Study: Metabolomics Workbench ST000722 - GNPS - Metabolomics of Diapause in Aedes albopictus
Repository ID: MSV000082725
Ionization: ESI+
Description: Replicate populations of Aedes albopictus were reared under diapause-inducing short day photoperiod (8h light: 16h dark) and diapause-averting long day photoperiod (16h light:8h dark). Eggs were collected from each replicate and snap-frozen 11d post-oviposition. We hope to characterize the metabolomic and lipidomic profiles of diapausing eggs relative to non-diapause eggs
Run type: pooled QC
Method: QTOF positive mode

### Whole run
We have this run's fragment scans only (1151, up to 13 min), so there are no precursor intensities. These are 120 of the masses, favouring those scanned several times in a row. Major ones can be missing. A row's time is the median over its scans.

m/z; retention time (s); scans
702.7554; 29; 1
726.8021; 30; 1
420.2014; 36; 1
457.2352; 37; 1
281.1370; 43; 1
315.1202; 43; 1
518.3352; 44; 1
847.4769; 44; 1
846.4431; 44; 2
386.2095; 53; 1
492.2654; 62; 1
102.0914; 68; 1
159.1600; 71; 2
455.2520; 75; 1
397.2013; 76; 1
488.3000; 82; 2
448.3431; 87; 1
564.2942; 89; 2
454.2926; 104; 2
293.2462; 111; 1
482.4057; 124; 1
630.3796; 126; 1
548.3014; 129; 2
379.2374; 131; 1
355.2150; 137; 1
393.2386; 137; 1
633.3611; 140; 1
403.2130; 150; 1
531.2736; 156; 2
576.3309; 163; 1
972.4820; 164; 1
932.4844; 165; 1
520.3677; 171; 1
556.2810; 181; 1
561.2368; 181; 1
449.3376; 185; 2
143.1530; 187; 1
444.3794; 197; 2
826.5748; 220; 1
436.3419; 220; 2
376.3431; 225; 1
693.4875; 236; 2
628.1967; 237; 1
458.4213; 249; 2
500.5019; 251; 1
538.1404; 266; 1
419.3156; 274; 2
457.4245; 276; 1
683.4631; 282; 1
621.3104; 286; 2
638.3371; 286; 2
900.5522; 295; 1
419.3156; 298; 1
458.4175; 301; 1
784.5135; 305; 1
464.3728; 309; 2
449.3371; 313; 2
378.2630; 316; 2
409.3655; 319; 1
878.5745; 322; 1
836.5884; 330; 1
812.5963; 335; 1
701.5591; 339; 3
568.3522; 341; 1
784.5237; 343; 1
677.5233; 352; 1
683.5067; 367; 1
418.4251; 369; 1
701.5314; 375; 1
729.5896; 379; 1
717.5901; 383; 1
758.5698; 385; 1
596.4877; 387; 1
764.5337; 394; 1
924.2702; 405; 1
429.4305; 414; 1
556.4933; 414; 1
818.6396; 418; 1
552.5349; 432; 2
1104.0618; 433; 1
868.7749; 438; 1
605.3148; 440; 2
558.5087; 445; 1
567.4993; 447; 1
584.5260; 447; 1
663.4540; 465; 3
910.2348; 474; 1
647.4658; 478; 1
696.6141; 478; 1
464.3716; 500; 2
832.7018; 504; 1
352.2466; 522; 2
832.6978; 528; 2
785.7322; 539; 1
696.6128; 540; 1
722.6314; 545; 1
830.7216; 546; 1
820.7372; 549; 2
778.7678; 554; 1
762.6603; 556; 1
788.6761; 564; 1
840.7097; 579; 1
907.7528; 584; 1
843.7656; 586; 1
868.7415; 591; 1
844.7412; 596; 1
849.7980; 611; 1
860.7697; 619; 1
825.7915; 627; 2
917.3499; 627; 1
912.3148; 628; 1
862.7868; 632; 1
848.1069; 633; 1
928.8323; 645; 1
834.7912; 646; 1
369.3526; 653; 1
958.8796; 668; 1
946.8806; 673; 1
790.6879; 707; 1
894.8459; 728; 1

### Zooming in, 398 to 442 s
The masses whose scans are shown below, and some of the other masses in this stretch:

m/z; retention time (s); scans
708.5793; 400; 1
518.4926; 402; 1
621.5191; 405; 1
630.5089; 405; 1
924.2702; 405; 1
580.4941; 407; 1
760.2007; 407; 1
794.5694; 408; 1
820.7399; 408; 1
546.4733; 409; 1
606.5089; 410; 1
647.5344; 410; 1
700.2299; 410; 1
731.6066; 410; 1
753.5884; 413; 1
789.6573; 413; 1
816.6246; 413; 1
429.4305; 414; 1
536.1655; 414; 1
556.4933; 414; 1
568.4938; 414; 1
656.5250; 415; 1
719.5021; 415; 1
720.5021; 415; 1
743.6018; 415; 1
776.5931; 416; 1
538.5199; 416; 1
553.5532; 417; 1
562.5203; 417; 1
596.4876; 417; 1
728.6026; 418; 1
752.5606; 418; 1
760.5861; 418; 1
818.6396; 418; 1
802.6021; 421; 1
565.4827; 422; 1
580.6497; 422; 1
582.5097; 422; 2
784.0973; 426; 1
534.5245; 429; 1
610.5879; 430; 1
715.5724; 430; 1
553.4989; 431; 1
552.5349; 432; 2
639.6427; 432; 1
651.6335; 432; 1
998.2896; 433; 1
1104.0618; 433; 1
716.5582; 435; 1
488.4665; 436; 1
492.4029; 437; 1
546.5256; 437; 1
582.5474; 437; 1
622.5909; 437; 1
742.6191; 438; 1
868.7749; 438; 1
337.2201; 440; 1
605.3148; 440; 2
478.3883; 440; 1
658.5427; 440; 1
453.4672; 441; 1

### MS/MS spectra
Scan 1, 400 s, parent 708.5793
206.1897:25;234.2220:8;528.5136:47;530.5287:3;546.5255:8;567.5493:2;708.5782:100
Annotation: Probably HexCer 36:2;O2, C42H79NO8, as [M+H-H2O]+.
Assigned peaks:
  m/z 708.5782 C42H78NO7+ (precursor)
  m/z 546.5255 C36H68NO2+
  m/z 530.5287 C36H68NO+
  m/z 528.5136 C36H66NO+
  m/z 234.2220 C16H28N+
  m/z 206.1897 C14H24N+

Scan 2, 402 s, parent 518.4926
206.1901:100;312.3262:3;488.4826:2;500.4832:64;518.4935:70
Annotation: The ion is C34H64NO2+. Likely class: Fatty Acyls.
Assigned peaks:
  m/z 518.4935 C34H64NO2+ (precursor)
  m/z 500.4832 C34H62NO+ loss of H2O
  m/z 206.1901 C14H24N+

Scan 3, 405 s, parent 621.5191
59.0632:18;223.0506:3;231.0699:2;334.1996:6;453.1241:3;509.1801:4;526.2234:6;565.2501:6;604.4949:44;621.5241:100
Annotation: Best ion formula, uncertain: C37H69N2O5+.
Assigned peaks:
  m/z 621.5241 C37H69N2O5+ (precursor)
  m/z 604.4949 C37H66NO5+ loss of NH3
  m/z 334.1996 C19H28NO4+

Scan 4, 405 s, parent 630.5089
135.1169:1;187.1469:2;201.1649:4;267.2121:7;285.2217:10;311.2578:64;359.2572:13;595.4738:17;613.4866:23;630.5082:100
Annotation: Level 3: DG 16:1_20:5 | C39H64O5 | [M+NH4]+.
Assigned peaks:
  m/z 630.5082 C39H68NO5+ (precursor)
  m/z 595.4738 C39H63O4+ loss of H2O + NH3
  m/z 359.2572 C23H35O3+
  m/z 311.2578 C19H35O3+
  m/z 285.2217 C20H29O+
  m/z 267.2121 C20H27+

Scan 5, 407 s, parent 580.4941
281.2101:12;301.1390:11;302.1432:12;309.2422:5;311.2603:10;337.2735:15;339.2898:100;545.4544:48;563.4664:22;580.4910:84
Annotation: [M+NH4]+ of DG 32:3, C35H62O5 (rule-based lipid annotation).
Assigned peaks:
  m/z 580.4910 C35H66NO5+ (precursor)
  m/z 563.4664 C35H63O5+ loss of NH3
  m/z 545.4544 C35H61O4+ loss of H2O + NH3
  m/z 339.2898 C21H39O3+
  m/z 337.2735 C21H37O3+
  m/z 311.2603 C22H33N+•
  m/z 309.2422 C19H33O3+
  m/z 281.2101 C17H29O3+

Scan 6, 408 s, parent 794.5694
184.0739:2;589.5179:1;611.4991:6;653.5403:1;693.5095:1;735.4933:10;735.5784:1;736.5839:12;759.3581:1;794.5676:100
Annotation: The ion is C45H81NO8P+. Likely class: Glycerophospholipids.
Assigned peaks:
  m/z 794.5676 C45H81NO8P+ (precursor)
  m/z 735.4933 C42H72O8P+ loss of C3H9N
  m/z 589.5179 C38H69O4+
  m/z 184.0739 C5H15NO4P+

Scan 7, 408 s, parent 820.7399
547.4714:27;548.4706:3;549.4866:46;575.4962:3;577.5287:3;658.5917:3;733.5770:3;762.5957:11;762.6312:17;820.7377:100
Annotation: triacylglycerol; TG 48:2; C51H94O6; [M+NH4]+.
Assigned peaks:
  m/z 820.7377 C51H98NO6+ (precursor)
  m/z 549.4866 C35H65O4+
  m/z 547.4714 C35H63O4+

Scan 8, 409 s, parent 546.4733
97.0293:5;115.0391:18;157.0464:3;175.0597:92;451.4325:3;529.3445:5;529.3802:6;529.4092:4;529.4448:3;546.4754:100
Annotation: Fragments with one fitting formula: 115.0391 C5H7O3+, 97.0293 C5H5O2+.

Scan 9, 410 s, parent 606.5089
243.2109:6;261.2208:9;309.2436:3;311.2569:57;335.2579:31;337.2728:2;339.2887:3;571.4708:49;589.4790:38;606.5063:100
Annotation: The fragments point to diacylglycerol: DG 16:1_18:3, C37H64O5, [M+NH4]+. Double-bond positions are not determined.
Assigned peaks:
  m/z 606.5063 C37H68NO5+ (precursor)
  m/z 589.4790 C37H65O5+ loss of NH3
  m/z 571.4708 C37H63O4+ loss of H2O + NH3
  m/z 339.2887 C21H39O3+
  m/z 335.2579 C21H35O3+
  m/z 311.2569 C19H35O3+
  m/z 309.2436 C19H33O3+
  m/z 261.2208 C18H29O+
  m/z 243.2109 C18H27+

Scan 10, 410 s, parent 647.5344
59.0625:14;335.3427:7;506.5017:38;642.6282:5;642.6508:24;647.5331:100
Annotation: The ion is C39H71N2O5+. This ion alone may not settle the call.
Assigned peaks:
  m/z 647.5331 C39H71N2O5+ (precursor)
  m/z 335.3427 C22H43N2+

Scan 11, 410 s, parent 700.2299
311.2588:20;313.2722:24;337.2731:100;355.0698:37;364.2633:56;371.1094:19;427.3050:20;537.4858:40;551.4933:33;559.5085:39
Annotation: Likely siloxane background ion. A better scan would help confirm this.

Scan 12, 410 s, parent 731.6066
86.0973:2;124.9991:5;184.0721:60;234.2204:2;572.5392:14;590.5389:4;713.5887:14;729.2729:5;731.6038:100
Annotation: sphingomyelin; SM 36:1;O2; C41H83N2O6P; [M+H]+. Sum composition; the individual chains are not resolved.
Assigned peaks:
  m/z 731.6038 C41H84N2O6P+ (precursor)
  m/z 572.5392 C38H70NO2+
  m/z 184.0721 C5H15NO4P+
  m/z 124.9991 C2H6O4P+

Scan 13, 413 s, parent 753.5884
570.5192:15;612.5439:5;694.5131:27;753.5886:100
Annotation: Elutes with scan 12, and together they fit one molecule, C41H83N2O6P, as [M+H]+ there and [M+Na]+ here. [M+Na]+ of SM 36:1;O2, C41H83N2O6P.
Assigned peaks:
  m/z 753.5886 C41H83N2NaO6P+ (precursor)
  m/z 694.5131 C38H74NNaO6P+ loss of C3H9N

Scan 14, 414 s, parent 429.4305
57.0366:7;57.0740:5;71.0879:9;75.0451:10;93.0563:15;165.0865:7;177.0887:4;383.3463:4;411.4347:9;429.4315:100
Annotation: The ion is C27H57O3+. A better scan would help confirm this.

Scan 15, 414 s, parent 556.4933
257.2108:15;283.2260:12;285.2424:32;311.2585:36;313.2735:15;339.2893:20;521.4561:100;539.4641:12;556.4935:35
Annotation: [M+NH4]+ of DG 30:1, C33H62O5 (rule-based lipid annotation).
Assigned peaks:
  m/z 556.4935 C33H66NO5+ (precursor)
  m/z 539.4641 C33H63O5+ loss of NH3
  m/z 521.4561 C33H61O4+ loss of H2O + NH3
  m/z 339.2893 C21H39O3+
  m/z 313.2735 C19H37O3+
  m/z 311.2585 C19H35O3+
  m/z 285.2424 C17H33O3+
  m/z 283.2260 C17H31O3+
  m/z 257.2108 C15H29O3+

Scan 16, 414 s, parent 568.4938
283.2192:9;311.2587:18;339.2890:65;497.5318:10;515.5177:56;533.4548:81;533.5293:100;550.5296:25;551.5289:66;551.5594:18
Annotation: Best ion formula, uncertain: C34H66NO5+. Some main peaks are unassigned, so the spectrum may be mixed.

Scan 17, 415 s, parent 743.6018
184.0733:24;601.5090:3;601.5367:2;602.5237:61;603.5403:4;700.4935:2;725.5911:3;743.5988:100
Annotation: Formula candidates: C42H84N2O6P+, score 0.46.

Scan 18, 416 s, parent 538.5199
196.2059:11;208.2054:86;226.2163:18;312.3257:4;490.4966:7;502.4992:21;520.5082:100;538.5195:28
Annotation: Tentatively the lipid Cer 34:1;O2 (C34H67NO3, [M+H]+).
Assigned peaks:
  m/z 538.5195 C34H68NO3+ (precursor)
  m/z 520.5082 C34H66NO2+ loss of H2O
  m/z 502.4992 C34H64NO+ loss of 2 H2O
  m/z 490.4966 C33H64NO+ loss of CH4O2
  m/z 312.3257 C20H42NO+
  m/z 226.2163 C14H28NO+
  m/z 208.2054 C14H26N+
  m/z 196.2059 C13H26N+

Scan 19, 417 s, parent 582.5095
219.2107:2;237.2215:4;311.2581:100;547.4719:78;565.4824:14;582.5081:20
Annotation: The fragments point to diacylglycerol: DG 16:1_16:1, C35H64O5, [M+NH4]+.
Assigned peaks:
  m/z 582.5081 C35H68NO5+ (precursor)
  m/z 565.4824 C35H65O5+ loss of NH3
  m/z 547.4719 C35H63O4+ loss of H2O + NH3
  m/z 311.2581 C19H35O3+

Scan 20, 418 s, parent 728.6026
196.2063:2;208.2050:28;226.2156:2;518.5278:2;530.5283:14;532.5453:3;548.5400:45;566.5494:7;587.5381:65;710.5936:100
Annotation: Ion C42H82NO8+, likely [M+H]+ of C42H81NO8; structure open. Likely class: Sphingolipids.
Assigned peaks:
  m/z 710.5936 C42H80NO7+ loss of H2O
  m/z 587.5381 C39H71O3+
  m/z 566.5494 C36H72NO3+
  m/z 548.5400 C36H70NO2+
  m/z 530.5283 C36H68NO+
  m/z 208.2050 C14H26N+

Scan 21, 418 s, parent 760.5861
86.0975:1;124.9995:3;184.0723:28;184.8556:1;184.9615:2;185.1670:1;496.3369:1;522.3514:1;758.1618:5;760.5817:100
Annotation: Lipid: PC 34:1 (C42H82NO8P, [M+H]+).
Assigned peaks:
  m/z 760.5817 C42H83NO8P+ (precursor)
  m/z 496.3369 C24H51NO7P+
  m/z 184.0723 C5H15NO4P+
  m/z 124.9995 C2H6O4P+

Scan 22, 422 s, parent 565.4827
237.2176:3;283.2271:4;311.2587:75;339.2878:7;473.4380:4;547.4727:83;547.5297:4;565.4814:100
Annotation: Appears at about the same time as scan 19, and together they fit one molecule, C35H64O5, as [M+NH4]+ there and [M+H]+ here. The ion is then C35H65O5+.
Assigned peaks:
  m/z 565.4814 C35H65O5+ (precursor)
  m/z 547.4727 C35H63O4+ loss of H2O
  m/z 339.2878 C21H39O3+
  m/z 311.2587 C19H35O3+
  m/z 283.2271 C17H31O3+

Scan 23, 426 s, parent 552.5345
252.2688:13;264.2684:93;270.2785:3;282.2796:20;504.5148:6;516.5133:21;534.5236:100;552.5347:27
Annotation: [M+H]+ of Cer 18:1;O2/17:0, C35H69NO3 (rule-based lipid annotation). Double-bond positions are not determined.
Assigned peaks:
  m/z 552.5347 C35H70NO3+ (precursor)
  m/z 534.5236 C35H68NO2+ loss of H2O
  m/z 516.5133 C35H66NO+ loss of 2 H2O
  m/z 504.5148 C34H66NO+ loss of CH4O2
  m/z 282.2796 C18H36NO+
  m/z 264.2684 C18H34N+
  m/z 252.2688 C17H34N+

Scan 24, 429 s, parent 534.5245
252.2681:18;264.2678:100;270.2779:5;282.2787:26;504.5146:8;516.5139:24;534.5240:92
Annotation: Appears at about the same time as scan 23, and the two masses fit one molecule, C35H69NO3, as [M+H]+ there and [M+H-H2O]+ here. That would make the ion C35H68NO2+.
Assigned peaks:
  m/z 534.5240 C35H68NO2+ (precursor)
  m/z 516.5139 C35H66NO+ loss of H2O
  m/z 504.5146 C34H66NO+ loss of CH2O
  m/z 282.2787 C18H36NO+
  m/z 270.2779 C17H36NO+
  m/z 264.2678 C18H34N+
  m/z 252.2681 C17H34N+

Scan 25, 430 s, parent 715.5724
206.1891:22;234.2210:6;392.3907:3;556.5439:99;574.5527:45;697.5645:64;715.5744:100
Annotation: Ion C40H80N2O6P+, likely [M+H]+ of C40H79N2O6P; structure open. Likely class: Organic phosphoric acids and derivatives.
Assigned peaks:
  m/z 715.5744 C40H80N2O6P+ (precursor)
  m/z 697.5645 C40H78N2O5P+ loss of H2O
  m/z 574.5527 C38H72NO2+
  m/z 556.5439 C38H70NO+
  m/z 234.2210 C16H28N+
  m/z 206.1891 C14H24N+

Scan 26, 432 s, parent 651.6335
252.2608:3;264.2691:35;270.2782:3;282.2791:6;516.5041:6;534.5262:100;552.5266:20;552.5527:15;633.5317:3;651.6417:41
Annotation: Likely inorganic or metal-containing ion.

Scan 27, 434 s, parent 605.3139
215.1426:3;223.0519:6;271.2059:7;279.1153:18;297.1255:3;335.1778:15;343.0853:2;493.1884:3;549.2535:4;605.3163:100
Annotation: C33H50O6P2, [M+H]+: Bis (2,4-di-tert-butylphenyl) pentaerythritol diphosphite or an isomer (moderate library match). CC(C)(C)c1ccc(OP2OCC3(CO2)COP(Oc2ccc(C(C)(C)C)cc2C(C)(C)C)OC3)c(C(C)(C)C)c1.
Assigned peaks:
  m/z 605.3163 C33H51O6P2+ (precursor)
  m/z 335.1778 C19H28O3P+
  m/z 271.2059 C19H27O+
  m/z 223.0519 C11H12O3P+
  m/z 215.1426 C15H19O+

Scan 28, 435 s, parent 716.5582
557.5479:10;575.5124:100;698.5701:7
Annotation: Best ion formula, uncertain: C40H79NO7P+.

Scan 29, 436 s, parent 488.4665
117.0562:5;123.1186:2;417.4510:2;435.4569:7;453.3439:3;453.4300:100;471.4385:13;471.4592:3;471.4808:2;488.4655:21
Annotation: Formula candidates: C29H62NO4+, score 0.74. If right, neutral C29H58O4, [M+NH4]+. If C29H62NO4+: assigned ions: 471.4385 C29H59O4+, 453.4300 C29H57O3+. Losses from the precursor: NH3 to 471.4385, H2O + NH3 to 453.4300.

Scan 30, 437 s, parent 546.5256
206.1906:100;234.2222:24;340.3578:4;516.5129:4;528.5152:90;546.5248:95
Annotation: The ion is C36H68NO2+. Likely class: Fatty Acyls.
Assigned peaks:
  m/z 546.5248 C36H68NO2+ (precursor)
  m/z 528.5152 C36H66NO+ loss of H2O
  m/z 234.2222 C16H28N+
  m/z 206.1906 C14H24N+

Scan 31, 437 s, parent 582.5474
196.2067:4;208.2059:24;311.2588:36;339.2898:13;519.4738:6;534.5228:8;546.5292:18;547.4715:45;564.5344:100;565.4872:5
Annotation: [M+H]+ of Cer 36:1;O3, C36H71NO4.
Assigned peaks:
  m/z 564.5344 C36H70NO3+ loss of H2O
  m/z 534.5228 C35H68NO2+ loss of CH4O2
  m/z 519.4738 C34H63O3+
  m/z 339.2898 C21H39O3+
  m/z 311.2588 C19H35O3+
  m/z 208.2059 C14H26N+
  m/z 196.2067 C13H26N+

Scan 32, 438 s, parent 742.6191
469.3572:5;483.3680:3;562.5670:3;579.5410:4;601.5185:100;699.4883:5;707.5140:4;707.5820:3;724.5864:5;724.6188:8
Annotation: Best ion formula, uncertain: C43H84NO8+.

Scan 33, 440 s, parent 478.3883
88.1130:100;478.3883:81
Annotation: Best ion formula, uncertain: C29H52NO4+. Likely class: Steroids and steroid derivatives.
Assigned peaks:
  m/z 478.3883 C29H52NO4+ (precursor)
  m/z 88.1130 C5H14N+

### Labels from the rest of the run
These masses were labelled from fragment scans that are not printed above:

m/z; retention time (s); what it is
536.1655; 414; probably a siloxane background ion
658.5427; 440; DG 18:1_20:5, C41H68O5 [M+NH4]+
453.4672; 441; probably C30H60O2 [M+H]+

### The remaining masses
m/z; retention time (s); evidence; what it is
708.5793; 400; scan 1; likely HexCer 36:2;O2, C42H79NO8 [M+H-H2O]+
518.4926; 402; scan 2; C34H64NO2+
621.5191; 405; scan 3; tentatively C37H69N2O5+
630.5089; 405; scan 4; DG 16:1_20:5, C39H64O5 [M+NH4]+
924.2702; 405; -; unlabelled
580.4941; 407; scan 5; DG 32:3, C35H62O5 [M+NH4]+
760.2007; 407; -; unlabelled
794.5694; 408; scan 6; C45H81NO8P+
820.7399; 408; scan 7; TG 48:2, C51H94O6 [M+NH4]+
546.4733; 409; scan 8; unlabelled
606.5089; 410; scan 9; DG 16:1_18:3, C37H64O5 [M+NH4]+
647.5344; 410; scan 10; probably C39H71N2O5+
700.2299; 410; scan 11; probably a siloxane background ion
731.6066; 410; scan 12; SM 36:1;O2, C41H83N2O6P [M+H]+
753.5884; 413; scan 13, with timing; probably [M+Na]+ of the molecule that gives 731.6066 (SM 36:1;O2)
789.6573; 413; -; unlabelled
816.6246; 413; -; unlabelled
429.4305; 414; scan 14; probably C27H57O3+
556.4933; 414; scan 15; DG 30:1, C33H62O5 [M+NH4]+
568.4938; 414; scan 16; tentatively C34H66NO5+ (the spectrum may be mixed)
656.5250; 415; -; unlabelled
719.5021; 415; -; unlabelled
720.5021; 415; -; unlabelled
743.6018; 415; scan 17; unlabelled
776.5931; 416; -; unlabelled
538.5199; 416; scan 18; tentatively Cer 34:1;O2, C34H67NO3 [M+H]+
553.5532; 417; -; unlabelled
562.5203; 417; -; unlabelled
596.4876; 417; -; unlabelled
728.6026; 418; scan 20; probably C42H81NO8 [M+H]+
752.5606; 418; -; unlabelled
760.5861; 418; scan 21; PC 34:1, C42H82NO8P [M+H]+
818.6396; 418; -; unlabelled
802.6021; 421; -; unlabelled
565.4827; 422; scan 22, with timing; probably [M+H]+ of the molecule that gives 582.5097 (DG 16:1_16:1)
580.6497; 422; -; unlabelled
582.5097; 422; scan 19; DG 16:1_16:1, C35H64O5 [M+NH4]+
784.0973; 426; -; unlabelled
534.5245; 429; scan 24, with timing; probably [M+H-H2O]+ of the molecule that gives 552.5349 (Cer 18:1;O2/17:0)
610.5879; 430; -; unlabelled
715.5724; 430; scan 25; probably C40H79N2O6P [M+H]+
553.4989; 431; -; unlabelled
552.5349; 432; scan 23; Cer 18:1;O2/17:0, C35H69NO3 [M+H]+
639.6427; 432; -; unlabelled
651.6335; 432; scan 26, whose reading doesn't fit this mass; unlabelled
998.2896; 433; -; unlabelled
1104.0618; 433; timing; probably [2M+H]+ of the molecule that gives 552.5349 (Cer 18:1;O2/17:0)
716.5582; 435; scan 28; tentatively C40H79NO7P+
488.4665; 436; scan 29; unlabelled
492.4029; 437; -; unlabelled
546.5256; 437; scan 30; C36H68NO2+
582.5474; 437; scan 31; Cer 36:1;O3, C36H71NO4 [M+H]+
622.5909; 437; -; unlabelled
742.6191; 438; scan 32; tentatively C43H84NO8+
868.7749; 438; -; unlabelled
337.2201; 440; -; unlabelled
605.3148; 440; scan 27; tentatively Bis (2,4-di-tert-butylphenyl) pentaerythritol diphosphite or an isomer, C33H50O6P2 [M+H]+, usually a lab contaminant
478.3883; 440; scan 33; tentatively C29H52NO4+

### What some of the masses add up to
- At 410 s, 2 masses probably come from one molecule, SM 36:1;O2 (C41H83N2O6P): 731.6066 [M+H]+ and 753.5884 [M+Na]+.
- At 422 s, 2 masses probably come from one molecule, DG 16:1_16:1 (C35H64O5): 582.5097 [M+NH4]+ and 565.4827 [M+H]+.
- At 432 s, 3 masses probably come from one molecule, Cer 18:1;O2/17:0 (C35H69NO3): 552.5349 [M+H]+, 534.5245 [M+H-H2O]+ and 1104.0618 [2M+H]+.